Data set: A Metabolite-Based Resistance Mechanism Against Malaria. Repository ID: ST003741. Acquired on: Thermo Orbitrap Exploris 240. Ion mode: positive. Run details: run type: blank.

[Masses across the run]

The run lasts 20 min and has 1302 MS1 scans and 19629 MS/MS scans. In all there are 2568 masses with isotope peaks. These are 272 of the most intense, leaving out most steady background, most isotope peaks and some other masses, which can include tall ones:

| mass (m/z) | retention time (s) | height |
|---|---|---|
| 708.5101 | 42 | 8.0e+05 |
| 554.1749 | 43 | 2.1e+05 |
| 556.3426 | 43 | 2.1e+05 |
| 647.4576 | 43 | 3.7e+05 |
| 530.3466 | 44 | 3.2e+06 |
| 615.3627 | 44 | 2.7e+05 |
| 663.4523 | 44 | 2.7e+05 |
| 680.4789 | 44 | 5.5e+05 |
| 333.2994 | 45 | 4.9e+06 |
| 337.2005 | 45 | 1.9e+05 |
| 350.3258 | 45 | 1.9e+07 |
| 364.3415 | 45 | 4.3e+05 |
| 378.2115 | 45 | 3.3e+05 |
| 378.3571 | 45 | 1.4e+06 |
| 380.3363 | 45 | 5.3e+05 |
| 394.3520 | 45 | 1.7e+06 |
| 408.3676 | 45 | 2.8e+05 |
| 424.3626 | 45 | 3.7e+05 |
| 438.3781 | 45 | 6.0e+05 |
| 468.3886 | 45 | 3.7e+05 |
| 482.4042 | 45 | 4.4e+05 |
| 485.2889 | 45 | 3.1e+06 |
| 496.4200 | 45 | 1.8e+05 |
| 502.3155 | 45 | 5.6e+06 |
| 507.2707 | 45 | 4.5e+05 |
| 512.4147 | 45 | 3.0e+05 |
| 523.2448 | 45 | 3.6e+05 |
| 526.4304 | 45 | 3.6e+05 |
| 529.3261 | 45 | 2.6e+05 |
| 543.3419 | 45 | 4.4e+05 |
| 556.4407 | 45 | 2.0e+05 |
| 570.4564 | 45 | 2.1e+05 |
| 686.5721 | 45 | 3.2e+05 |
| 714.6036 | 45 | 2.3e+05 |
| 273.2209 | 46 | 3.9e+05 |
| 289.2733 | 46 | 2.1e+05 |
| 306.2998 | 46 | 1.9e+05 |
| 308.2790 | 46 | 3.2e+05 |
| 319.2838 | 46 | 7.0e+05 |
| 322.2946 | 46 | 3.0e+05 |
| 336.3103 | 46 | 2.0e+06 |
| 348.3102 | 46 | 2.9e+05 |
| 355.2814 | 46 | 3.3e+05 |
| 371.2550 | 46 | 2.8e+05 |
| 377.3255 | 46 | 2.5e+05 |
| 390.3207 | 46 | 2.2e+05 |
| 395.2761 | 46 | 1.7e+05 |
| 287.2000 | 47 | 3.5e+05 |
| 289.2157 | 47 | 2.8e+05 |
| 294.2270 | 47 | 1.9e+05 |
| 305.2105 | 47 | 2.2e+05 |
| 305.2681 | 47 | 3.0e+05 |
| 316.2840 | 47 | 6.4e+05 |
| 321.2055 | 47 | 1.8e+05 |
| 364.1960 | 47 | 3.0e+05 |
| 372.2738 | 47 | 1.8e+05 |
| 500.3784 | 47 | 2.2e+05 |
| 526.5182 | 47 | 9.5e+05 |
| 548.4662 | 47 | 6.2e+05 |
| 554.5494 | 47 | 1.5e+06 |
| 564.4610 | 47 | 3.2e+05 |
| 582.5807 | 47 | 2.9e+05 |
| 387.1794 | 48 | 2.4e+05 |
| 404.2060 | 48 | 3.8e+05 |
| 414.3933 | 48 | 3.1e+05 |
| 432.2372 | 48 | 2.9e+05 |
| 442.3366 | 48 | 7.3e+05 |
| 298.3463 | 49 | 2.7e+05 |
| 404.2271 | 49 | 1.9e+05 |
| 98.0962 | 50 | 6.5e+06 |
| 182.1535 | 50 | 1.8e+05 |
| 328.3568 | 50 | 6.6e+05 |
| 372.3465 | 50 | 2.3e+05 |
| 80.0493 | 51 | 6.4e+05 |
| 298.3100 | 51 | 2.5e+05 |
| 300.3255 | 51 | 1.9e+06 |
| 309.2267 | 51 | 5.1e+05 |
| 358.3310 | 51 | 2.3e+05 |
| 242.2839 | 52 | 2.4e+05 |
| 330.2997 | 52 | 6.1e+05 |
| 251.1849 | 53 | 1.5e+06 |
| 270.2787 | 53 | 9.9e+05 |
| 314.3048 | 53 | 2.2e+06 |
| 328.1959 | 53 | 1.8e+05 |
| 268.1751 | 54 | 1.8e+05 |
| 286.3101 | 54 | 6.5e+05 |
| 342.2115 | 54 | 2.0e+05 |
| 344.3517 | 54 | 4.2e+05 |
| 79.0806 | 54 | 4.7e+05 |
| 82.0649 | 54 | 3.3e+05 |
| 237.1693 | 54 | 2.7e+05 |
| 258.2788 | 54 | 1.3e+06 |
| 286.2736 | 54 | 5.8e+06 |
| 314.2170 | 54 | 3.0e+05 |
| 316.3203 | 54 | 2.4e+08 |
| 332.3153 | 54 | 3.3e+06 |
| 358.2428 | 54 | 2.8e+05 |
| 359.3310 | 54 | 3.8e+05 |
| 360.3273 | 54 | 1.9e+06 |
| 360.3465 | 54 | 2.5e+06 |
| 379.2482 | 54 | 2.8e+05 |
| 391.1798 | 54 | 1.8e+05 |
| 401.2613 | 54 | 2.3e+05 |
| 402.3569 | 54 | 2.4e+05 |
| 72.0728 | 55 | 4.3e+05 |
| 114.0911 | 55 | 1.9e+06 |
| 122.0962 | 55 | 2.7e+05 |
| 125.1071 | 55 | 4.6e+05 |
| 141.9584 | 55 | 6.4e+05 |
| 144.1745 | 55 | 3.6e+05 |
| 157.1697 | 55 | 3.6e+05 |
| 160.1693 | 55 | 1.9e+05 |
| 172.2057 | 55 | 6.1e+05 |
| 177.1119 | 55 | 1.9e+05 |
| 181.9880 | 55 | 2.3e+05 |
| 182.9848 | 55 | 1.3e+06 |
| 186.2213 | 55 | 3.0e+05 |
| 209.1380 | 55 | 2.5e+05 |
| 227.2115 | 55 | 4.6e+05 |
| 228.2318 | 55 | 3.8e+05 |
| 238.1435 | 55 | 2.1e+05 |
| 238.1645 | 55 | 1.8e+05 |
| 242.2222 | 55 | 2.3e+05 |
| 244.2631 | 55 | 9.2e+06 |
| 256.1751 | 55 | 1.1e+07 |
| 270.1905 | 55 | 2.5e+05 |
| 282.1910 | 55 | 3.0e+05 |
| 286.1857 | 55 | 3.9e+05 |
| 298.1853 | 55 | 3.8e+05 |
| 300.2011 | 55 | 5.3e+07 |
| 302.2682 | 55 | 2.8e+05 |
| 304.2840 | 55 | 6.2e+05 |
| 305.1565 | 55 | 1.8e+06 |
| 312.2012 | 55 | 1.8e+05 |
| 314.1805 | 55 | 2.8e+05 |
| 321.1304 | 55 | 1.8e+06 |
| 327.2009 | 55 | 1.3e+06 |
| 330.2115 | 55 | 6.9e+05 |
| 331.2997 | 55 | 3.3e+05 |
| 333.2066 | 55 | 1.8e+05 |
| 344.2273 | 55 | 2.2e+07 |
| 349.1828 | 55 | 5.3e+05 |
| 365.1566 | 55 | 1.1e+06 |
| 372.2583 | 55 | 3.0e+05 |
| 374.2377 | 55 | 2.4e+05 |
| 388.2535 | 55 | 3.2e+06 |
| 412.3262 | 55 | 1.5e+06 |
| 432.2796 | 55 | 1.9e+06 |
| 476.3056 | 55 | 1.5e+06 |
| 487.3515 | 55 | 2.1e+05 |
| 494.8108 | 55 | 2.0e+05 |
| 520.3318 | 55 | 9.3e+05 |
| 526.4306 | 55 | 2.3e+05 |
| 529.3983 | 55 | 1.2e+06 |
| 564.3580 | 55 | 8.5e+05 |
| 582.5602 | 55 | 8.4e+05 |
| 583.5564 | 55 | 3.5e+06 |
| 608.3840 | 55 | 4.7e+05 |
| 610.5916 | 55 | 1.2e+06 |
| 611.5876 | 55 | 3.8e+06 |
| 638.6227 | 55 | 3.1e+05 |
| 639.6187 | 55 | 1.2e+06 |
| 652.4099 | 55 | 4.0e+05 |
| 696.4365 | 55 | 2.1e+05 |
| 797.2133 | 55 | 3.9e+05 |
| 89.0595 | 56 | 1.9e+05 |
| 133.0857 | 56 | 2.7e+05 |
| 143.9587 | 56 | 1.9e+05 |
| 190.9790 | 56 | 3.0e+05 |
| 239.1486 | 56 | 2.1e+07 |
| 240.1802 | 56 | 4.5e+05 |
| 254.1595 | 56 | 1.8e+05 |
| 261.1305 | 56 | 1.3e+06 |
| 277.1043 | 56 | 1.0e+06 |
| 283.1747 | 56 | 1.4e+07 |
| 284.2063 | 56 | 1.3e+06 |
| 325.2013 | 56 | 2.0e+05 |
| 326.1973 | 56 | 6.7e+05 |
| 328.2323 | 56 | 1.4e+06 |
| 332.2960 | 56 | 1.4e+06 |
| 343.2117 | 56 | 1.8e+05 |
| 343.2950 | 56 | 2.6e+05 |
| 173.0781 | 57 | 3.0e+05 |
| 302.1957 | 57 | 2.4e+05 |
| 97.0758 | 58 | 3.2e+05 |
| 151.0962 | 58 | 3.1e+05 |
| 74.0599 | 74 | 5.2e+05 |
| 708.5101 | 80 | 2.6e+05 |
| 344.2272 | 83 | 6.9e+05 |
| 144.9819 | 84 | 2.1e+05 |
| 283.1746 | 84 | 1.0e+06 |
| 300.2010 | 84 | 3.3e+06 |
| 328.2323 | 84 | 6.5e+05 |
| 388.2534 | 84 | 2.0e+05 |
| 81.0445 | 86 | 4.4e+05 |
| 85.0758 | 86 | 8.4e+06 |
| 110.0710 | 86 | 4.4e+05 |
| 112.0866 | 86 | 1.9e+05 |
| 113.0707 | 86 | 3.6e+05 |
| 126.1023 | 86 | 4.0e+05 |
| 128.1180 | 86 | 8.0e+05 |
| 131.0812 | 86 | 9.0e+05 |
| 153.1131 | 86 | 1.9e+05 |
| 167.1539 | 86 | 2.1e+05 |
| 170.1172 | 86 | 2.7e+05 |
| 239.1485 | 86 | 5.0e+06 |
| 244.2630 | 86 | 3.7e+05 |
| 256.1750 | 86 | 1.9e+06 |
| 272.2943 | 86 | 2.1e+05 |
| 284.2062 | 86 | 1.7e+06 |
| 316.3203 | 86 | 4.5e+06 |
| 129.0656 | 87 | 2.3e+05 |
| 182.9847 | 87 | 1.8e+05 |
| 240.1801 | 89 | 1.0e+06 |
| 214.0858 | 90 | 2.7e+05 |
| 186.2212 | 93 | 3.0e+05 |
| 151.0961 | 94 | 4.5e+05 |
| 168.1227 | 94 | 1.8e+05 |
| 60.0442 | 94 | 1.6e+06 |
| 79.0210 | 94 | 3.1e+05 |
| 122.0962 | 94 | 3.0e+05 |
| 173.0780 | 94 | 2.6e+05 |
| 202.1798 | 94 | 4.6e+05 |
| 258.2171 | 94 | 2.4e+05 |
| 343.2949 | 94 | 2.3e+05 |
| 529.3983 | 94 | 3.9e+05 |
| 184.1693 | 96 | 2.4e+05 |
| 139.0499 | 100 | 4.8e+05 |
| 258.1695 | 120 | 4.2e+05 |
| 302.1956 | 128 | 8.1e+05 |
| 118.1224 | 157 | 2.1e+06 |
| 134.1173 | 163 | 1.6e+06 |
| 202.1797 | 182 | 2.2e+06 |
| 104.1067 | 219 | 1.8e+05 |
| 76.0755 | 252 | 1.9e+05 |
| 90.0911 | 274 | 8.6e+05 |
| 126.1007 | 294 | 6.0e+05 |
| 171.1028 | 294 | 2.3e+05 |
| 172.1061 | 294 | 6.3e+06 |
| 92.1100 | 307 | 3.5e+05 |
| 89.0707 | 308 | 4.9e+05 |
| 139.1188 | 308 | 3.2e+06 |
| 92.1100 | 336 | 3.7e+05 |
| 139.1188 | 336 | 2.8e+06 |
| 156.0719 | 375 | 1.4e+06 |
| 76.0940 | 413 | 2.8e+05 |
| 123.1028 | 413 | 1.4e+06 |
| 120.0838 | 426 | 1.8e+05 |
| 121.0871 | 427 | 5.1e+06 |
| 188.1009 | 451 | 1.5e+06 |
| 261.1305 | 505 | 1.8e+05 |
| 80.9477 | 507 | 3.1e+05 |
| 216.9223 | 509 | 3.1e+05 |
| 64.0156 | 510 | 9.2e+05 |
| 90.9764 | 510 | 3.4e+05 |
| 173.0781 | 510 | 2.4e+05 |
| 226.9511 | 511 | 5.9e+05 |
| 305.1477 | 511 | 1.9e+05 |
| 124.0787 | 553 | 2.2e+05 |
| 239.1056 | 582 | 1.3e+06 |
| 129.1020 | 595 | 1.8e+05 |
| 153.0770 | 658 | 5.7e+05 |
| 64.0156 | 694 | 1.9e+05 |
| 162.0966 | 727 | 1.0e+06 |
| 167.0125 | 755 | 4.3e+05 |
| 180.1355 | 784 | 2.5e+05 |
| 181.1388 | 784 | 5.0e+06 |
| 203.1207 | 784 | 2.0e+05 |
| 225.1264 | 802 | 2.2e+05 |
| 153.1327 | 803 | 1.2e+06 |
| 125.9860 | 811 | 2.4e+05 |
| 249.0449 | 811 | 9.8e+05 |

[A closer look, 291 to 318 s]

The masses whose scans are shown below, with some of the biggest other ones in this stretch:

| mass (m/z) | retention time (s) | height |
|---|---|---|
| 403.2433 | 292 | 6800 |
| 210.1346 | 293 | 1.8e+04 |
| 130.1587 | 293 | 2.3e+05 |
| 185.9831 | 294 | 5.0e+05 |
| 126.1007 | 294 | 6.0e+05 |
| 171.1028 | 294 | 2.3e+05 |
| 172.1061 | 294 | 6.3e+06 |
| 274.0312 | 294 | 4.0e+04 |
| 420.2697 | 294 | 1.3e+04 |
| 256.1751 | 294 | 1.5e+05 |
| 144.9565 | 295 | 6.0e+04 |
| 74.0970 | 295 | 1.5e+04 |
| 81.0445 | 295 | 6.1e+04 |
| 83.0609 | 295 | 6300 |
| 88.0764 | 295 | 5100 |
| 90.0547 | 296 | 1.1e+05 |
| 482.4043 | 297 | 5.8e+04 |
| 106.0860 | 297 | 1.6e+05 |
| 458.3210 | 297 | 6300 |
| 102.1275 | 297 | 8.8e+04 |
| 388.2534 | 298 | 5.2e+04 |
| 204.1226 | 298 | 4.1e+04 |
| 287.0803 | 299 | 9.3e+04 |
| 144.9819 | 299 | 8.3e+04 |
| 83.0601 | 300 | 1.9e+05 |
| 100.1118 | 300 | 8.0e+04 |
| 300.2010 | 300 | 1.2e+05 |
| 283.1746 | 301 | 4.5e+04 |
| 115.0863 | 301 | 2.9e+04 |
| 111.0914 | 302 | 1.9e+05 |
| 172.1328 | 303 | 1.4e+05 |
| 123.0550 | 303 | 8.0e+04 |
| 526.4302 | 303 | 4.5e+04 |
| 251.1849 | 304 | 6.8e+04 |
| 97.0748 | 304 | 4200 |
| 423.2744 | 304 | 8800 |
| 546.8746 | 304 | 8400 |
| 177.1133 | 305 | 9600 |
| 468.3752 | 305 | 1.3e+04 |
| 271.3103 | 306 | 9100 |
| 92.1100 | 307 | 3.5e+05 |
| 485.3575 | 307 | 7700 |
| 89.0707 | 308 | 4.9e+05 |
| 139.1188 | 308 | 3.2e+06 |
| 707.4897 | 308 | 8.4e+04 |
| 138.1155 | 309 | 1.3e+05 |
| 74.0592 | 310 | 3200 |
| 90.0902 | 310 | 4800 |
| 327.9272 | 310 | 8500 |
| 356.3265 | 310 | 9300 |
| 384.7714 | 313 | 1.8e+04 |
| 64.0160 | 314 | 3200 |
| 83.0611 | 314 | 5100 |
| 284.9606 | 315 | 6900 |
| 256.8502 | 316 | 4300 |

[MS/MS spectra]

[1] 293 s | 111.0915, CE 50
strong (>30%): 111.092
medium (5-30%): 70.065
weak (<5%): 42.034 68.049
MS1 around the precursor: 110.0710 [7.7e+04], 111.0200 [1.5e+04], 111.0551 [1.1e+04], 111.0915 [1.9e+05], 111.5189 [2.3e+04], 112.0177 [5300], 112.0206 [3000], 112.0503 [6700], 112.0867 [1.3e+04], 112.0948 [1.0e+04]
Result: Composition C6H11N2+; not identified further. Estimated probability 0.99.
Fragment ions:
42.034 = C2H4N+ (C4H7N lost)
68.049 = C4H6N+ (C2H5N lost)
70.065 = C4H8N+ (C2H3N lost)
111.092 = C6H11N2+ (precursor)

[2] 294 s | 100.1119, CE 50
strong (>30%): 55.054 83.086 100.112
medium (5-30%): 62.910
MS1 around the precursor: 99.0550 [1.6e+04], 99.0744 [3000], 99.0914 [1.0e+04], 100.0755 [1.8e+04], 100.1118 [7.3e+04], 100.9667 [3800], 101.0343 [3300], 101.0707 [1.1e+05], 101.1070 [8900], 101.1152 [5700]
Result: Composition C6H14N+; not identified further. Estimated probability 1.00.
Fragment ions:
55.054 = C4H7+ (C2H7N lost)
83.086 = C6H11+ (NH3 lost)
100.112 = C6H14N+ (precursor)

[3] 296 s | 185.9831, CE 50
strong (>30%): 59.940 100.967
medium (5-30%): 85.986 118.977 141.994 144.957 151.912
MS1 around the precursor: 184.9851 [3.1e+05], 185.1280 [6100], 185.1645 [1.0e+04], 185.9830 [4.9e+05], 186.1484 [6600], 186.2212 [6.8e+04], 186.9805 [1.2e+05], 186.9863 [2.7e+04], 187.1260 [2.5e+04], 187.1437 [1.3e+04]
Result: Reads as inorganic or metal-containing ion. Estimated probability 0.80.

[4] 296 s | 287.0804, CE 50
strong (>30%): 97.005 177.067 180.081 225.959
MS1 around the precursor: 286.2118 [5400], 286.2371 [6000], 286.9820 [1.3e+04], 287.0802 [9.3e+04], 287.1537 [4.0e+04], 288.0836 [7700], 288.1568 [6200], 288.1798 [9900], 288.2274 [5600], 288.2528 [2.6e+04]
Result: Ion C9H21O6P2+, likely [M+H]+ of C9H20O6P2; structure open. A better scan would help confirm this. Estimated probability 0.77.
Structure candidates for C9H20O6P2 [M+H]+, most likely first:
CCC1(COP(C)(=O)OC)COP(C)(=O)OC1, p=38%
none of these, p=62%
Fragment ions:
97.005 = CH6O3P+
177.067 = C7H14O3P+

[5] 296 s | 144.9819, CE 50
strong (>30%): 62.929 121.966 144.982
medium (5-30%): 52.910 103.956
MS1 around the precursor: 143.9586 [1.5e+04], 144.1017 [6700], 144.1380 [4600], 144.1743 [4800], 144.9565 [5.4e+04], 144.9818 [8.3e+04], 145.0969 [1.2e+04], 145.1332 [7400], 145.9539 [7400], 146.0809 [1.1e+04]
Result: Reads as inorganic or metal-containing ion. Estimated probability 0.65. The spectrum may be mixed.

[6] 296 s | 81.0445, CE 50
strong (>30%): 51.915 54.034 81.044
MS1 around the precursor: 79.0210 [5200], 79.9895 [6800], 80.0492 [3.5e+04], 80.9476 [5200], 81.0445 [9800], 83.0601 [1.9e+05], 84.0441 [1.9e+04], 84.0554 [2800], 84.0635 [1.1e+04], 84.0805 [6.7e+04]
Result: Ion C4H5N2+, likely [M+H]+ of C4H4N2; structure open. A better scan would help confirm this. Estimated probability 0.81.
Structure candidates for C4H4N2 [M+H]+, most likely first:
Succinonitrile, N#CCCC#N, p=27%
Pyrazine, c1cnccn1, p=8%
2-methyl-4,5-didehydro-1H-imidazole, Cc1nc#c[nH]1, p=4%
none of these, p=61%
Fragment ions:
54.034 = C3H4N+ (HCN lost)
81.044 = C4H5N2+ (precursor)

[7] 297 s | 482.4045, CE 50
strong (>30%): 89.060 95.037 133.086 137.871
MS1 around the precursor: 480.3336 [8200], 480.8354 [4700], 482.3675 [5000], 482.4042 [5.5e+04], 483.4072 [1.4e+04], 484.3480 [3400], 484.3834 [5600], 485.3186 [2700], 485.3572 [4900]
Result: Best ion formula, uncertain: C25H56NO7+. A better scan would help confirm this. Estimated probability 0.87.

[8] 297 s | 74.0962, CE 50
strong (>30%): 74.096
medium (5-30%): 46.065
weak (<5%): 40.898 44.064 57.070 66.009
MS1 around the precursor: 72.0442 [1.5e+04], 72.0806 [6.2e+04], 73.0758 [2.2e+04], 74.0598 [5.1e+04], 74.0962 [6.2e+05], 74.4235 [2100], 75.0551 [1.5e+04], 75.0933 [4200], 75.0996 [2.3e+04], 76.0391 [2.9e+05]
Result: Composition C4H12N+; not identified further. Estimated probability 1.00. Class: Organonitrogen compounds.
Fragment ions:
46.065 = C2H8N+ (C2H4 lost)
57.070 = C4H9+ (NH3 lost)
74.096 = C4H12N+ (precursor)

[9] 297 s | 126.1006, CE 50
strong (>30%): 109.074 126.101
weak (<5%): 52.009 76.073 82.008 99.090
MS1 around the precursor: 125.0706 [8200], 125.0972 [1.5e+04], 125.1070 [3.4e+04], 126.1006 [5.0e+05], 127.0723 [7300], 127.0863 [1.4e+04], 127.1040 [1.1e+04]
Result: Precursor loses NH3 to 109.074, HCN to 99.090.

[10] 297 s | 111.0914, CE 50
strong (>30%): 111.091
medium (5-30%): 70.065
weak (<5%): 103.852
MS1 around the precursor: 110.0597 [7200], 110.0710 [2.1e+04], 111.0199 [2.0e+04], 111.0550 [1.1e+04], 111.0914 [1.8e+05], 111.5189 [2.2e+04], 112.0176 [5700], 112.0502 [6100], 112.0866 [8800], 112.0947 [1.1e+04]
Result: Composition C6H11N2+; not identified further. A better scan would help confirm this. Estimated probability 0.98.
Fragment ions:
70.065 = C4H8N+ (C2H3N lost)
111.091 = C6H11N2+ (precursor)

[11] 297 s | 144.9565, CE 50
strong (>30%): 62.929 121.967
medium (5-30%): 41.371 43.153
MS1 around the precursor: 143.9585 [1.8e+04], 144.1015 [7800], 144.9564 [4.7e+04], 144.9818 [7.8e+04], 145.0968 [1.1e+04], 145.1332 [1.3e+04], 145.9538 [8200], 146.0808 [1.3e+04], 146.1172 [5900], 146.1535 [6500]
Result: Reads as inorganic or metal-containing ion. A better scan would help confirm this. Estimated probability 0.78. The spectrum may be mixed.

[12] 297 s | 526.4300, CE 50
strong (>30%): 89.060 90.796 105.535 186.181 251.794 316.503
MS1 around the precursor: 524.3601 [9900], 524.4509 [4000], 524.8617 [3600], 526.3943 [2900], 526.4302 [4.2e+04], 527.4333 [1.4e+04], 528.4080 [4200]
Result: Best ion formula, uncertain: C27H60NO8+. A better scan would help confirm this. Much of the strong signal is not assigned to this ion.

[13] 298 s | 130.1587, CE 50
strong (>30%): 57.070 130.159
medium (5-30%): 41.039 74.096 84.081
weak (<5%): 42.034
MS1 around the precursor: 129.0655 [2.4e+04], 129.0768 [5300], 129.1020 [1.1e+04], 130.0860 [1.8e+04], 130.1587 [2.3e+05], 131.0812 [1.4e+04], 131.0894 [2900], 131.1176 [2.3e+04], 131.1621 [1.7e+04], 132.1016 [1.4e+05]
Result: Composition C8H20N+; not identified further. Estimated probability 1.00. Class: Organonitrogen compounds.
Fragment ions:
41.039 = C3H5+
57.070 = C4H9+ (C4H11N lost)
74.096 = C4H12N+ (C4H8 lost)
130.159 = C8H20N+ (precursor)

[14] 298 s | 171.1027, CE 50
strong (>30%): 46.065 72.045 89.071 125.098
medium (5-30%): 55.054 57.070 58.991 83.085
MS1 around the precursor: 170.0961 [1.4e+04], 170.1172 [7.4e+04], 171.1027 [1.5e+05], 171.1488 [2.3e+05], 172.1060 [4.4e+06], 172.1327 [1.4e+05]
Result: Precursor loses CH2O2 to 125.098. The spectrum may be mixed.

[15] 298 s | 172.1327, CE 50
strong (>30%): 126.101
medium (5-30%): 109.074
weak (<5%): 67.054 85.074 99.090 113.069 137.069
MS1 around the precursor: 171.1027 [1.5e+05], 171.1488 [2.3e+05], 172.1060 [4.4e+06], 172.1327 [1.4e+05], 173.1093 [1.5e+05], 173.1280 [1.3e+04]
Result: Composition C9H18NO2+; not identified further. A better scan would help confirm this. Much of the strong signal is not assigned to this ion. The spectrum may be mixed.

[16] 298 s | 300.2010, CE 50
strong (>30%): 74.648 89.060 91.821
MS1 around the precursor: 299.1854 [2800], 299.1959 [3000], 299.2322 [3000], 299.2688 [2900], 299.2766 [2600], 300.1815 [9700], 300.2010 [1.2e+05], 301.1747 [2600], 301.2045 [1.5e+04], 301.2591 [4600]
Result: Best ion formula, uncertain: C12H30NO7+. Another ion of the same compound would help confirm this. Much of the strong signal is not assigned to this ion.

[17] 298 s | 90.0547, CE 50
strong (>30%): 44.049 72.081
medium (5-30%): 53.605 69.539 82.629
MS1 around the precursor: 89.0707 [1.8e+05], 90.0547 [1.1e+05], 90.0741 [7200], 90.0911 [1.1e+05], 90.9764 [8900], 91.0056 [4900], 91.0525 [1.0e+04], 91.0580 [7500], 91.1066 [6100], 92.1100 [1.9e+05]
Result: Tentatively Alanine, CC(N)C(=O)O (C3H7NO2, [M+H]+). Estimated probability 0.51. Class: Carboxylic acids and derivatives. The spectrum may be mixed.
Structure candidates for C3H7NO2 [M+H]+, most likely first:
Alanine, CC(N)C(=O)O, p=51%
Sarcosine, CNCC(=O)O, p=13%
none of these, p=36%
Fragment ions:
44.049 = C2H6N+ (CH2O2 lost)

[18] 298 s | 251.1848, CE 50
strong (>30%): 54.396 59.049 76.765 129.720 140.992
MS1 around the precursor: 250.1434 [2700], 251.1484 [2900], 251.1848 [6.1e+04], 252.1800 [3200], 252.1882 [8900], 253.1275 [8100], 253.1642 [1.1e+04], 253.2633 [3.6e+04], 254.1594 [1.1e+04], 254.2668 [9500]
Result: Best ion formula, uncertain: C12H27O5+. A better scan would help confirm this. Much of the strong signal is not assigned to this ion.

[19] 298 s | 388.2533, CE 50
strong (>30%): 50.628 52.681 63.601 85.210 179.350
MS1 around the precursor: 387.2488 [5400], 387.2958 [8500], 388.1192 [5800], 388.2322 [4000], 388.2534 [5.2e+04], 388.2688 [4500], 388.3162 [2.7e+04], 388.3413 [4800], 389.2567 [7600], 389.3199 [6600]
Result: Best ion formula, uncertain: C16H38NO9+. A better scan would help confirm this. Much of the strong signal is not assigned to this ion.

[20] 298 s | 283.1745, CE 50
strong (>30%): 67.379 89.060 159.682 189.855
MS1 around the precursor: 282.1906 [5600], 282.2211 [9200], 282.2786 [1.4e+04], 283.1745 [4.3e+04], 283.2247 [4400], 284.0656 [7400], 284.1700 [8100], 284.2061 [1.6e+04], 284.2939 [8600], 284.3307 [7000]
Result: Best ion formula, uncertain: C12H27O7+. A better scan would help confirm this. Much of the strong signal is not assigned to this ion.

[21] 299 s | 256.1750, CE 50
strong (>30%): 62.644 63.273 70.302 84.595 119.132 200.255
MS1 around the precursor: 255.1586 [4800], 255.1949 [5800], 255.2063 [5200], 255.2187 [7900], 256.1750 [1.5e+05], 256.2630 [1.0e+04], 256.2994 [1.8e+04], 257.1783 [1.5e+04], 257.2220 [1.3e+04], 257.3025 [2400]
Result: Best ion formula, uncertain: C10H26NO6+. A better scan would help confirm this. Much of the strong signal is not assigned to this ion.

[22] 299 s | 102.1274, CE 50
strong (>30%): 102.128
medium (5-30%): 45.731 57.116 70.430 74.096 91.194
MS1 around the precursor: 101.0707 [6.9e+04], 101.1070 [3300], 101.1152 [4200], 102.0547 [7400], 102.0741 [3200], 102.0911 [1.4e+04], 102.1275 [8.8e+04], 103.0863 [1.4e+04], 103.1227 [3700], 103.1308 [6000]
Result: Composition C6H16N+; not identified further. A better scan would help confirm this.

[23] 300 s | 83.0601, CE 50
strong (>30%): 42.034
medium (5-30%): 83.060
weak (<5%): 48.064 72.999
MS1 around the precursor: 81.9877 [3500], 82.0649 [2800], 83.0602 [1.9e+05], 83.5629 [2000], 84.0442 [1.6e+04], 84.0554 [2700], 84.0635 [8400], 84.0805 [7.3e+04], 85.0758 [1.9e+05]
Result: Composition C4H7N2+; not identified further. Estimated probability 0.94.
Fragment ions:
42.034 = C2H4N+ (C2H3N lost)
83.060 = C4H7N2+ (precursor)

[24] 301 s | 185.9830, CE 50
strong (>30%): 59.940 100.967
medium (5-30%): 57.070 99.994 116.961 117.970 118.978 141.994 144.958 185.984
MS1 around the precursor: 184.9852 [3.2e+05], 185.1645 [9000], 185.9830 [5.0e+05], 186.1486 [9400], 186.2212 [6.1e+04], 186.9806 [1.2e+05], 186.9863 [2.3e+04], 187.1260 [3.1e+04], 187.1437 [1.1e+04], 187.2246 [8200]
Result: Reads as inorganic or metal-containing ion. Estimated probability 0.80.

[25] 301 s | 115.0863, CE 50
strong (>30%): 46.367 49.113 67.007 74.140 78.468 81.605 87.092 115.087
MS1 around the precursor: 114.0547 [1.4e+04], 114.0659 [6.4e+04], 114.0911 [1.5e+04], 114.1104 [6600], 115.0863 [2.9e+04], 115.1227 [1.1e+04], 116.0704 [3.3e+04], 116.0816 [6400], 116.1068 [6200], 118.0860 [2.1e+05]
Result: Composition C5H11N2O+; not identified further. Another ion of the same compound would help confirm this. Much of the strong signal is not assigned to this ion.

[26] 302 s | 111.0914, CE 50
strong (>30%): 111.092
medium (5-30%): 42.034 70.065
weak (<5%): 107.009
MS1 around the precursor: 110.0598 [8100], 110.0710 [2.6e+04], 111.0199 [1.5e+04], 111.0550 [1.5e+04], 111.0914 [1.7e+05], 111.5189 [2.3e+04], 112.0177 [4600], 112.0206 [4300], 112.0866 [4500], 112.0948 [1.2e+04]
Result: Composition C6H11N2+; not identified further. Estimated probability 0.98.
Fragment ions:
42.034 = C2H4N+ (C4H7N lost)
70.065 = C4H8N+ (C2H3N lost)
111.092 = C6H11N2+ (precursor)

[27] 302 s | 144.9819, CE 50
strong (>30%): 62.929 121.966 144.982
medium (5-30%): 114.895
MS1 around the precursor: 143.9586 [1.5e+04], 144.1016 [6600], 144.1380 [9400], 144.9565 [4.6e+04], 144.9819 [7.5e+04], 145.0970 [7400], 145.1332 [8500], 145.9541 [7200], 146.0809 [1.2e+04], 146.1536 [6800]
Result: Reads as inorganic or metal-containing ion. A better scan would help confirm this. Estimated probability 0.78.

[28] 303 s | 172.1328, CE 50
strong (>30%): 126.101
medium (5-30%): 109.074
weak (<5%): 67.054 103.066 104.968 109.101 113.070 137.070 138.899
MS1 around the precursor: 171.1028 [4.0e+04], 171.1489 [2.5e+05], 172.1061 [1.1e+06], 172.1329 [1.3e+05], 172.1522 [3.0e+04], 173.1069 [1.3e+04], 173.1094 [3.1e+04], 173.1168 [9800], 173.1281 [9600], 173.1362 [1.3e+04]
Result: Composition C9H18NO2+; not identified further. A better scan would help confirm this. Much of the strong signal is not assigned to this ion. The spectrum may be mixed.

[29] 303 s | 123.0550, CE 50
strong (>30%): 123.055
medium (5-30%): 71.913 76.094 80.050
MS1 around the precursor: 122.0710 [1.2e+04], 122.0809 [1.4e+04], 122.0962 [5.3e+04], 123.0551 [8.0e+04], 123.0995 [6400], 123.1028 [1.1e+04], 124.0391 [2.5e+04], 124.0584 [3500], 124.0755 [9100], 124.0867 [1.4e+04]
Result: Ion C6H7N2O+, likely [M+H]+ of C6H6N2O; structure open.

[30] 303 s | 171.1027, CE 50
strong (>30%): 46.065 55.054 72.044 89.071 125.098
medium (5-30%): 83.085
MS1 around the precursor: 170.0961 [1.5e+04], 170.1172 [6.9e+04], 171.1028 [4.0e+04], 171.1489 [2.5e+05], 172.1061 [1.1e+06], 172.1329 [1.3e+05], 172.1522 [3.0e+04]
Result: Precursor loses CH2O2 to 125.098. The spectrum may be mixed.

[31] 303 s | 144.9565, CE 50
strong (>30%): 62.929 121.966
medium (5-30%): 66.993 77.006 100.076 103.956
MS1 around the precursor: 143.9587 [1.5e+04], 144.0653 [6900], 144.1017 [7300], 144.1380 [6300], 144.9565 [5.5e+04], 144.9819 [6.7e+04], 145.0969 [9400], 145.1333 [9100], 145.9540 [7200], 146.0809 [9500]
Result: Reads as inorganic or metal-containing ion. Estimated probability 0.80. The spectrum may be mixed.

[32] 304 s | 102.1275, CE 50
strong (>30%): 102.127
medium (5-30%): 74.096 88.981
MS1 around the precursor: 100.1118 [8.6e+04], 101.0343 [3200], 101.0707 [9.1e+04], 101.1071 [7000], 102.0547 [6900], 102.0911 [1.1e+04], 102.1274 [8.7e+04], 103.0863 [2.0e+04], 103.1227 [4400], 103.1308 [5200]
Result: Likely Triethylamine, CCN(CC)CC (C6H15N, [M+H]+). Estimated probability 0.72. Class: Organonitrogen compounds. A better scan would help confirm this.
Structure candidates for C6H15N [M+H]+, most likely first:
Triethylamine, CCN(CC)CC, p=72%
none of these, p=28%
Fragment ions:
74.096 = C4H12N+ (C2H4 lost)
102.127 = C6H16N+ (precursor)

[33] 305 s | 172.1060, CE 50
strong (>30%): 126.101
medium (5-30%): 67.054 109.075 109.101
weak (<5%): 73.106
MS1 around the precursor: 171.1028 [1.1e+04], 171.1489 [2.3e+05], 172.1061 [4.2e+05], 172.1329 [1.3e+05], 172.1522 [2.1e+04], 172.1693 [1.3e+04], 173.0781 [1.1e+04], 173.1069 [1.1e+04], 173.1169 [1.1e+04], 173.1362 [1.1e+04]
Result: Precursor loses CH2O2 to 126.101.

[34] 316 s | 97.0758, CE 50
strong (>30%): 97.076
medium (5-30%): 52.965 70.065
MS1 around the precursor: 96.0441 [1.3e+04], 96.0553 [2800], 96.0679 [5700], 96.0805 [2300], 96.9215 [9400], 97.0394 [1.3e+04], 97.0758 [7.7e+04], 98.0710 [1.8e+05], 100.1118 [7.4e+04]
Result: Composition C5H9N2+; not identified further. Estimated probability 1.00.
Fragment ions:
70.065 = C4H8N+ (HCN lost)
97.076 = C5H9N2+ (precursor)

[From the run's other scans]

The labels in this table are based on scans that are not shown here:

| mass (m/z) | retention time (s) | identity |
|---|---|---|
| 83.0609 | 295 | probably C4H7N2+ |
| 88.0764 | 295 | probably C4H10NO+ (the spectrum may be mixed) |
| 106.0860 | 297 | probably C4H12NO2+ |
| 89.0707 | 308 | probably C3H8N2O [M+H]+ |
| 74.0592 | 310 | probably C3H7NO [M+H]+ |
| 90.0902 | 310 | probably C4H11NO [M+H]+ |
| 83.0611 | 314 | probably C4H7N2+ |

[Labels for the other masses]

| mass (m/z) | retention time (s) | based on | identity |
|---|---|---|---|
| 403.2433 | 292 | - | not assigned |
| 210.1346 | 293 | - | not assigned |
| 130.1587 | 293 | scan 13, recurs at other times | C8H20N+ (perhaps background, or a peak's tail) |
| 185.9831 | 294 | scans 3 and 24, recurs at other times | probably an inorganic or metal-containing ion (perhaps background, or a peak's tail) |
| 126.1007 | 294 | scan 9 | not assigned |
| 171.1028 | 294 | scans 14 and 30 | not assigned |
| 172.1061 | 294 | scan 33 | not assigned |
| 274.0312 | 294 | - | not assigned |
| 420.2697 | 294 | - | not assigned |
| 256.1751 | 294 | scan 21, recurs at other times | tentatively C10H26NO6+ (the spectrum may be mixed) (perhaps background, or a peak's tail) |
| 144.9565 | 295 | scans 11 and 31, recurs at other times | probably an inorganic or metal-containing ion (perhaps background, or a peak's tail) |
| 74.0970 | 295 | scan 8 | C4H12N+ |
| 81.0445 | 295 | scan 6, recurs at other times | probably C4H4N2 [M+H]+ (perhaps background, or a peak's tail) |
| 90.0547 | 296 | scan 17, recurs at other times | tentatively Alanine, C3H7NO2 [M+H]+ (the spectrum may be mixed) (perhaps background, or a peak's tail) |
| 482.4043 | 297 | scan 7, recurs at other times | tentatively C25H56NO7+ (perhaps background, or a peak's tail) |
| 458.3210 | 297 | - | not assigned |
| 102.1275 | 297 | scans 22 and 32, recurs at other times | likely Triethylamine, C6H15N [M+H]+, usually a lab contaminant (perhaps background, or a peak's tail) |
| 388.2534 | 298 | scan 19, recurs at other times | tentatively C16H38NO9+ (the spectrum may be mixed) (perhaps background, or a peak's tail) |
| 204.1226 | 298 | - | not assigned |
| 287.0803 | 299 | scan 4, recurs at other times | probably C9H20O6P2 [M+H]+ (perhaps background, or a peak's tail) |
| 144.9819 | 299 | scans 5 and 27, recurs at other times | probably an inorganic or metal-containing ion (perhaps background, or a peak's tail) |
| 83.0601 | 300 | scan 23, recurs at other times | C4H7N2+ (perhaps background, or a peak's tail) |
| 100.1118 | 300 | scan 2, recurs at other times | C6H14N+ (perhaps background, or a peak's tail) |
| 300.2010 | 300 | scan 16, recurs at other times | tentatively C12H30NO7+ (the spectrum may be mixed) (perhaps background, or a peak's tail) |
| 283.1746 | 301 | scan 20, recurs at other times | tentatively C12H27O7+ (the spectrum may be mixed) (perhaps background, or a peak's tail) |
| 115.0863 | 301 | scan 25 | probably C5H11N2O+ (the spectrum may be mixed) |
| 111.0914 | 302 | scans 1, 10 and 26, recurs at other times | C6H11N2+ (perhaps background, or a peak's tail) |
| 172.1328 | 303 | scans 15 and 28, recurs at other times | probably C9H18NO2+ (the spectrum may be mixed) (perhaps background, or a peak's tail) |
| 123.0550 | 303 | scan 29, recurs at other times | probably C6H6N2O [M+H]+ (perhaps background, or a peak's tail) |
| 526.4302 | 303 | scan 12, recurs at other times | tentatively C27H60NO8+ (the spectrum may be mixed) (perhaps background, or a peak's tail) |
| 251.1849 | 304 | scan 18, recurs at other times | tentatively C12H27O5+ (the spectrum may be mixed) (perhaps background, or a peak's tail) |
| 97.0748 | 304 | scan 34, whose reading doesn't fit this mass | not assigned |
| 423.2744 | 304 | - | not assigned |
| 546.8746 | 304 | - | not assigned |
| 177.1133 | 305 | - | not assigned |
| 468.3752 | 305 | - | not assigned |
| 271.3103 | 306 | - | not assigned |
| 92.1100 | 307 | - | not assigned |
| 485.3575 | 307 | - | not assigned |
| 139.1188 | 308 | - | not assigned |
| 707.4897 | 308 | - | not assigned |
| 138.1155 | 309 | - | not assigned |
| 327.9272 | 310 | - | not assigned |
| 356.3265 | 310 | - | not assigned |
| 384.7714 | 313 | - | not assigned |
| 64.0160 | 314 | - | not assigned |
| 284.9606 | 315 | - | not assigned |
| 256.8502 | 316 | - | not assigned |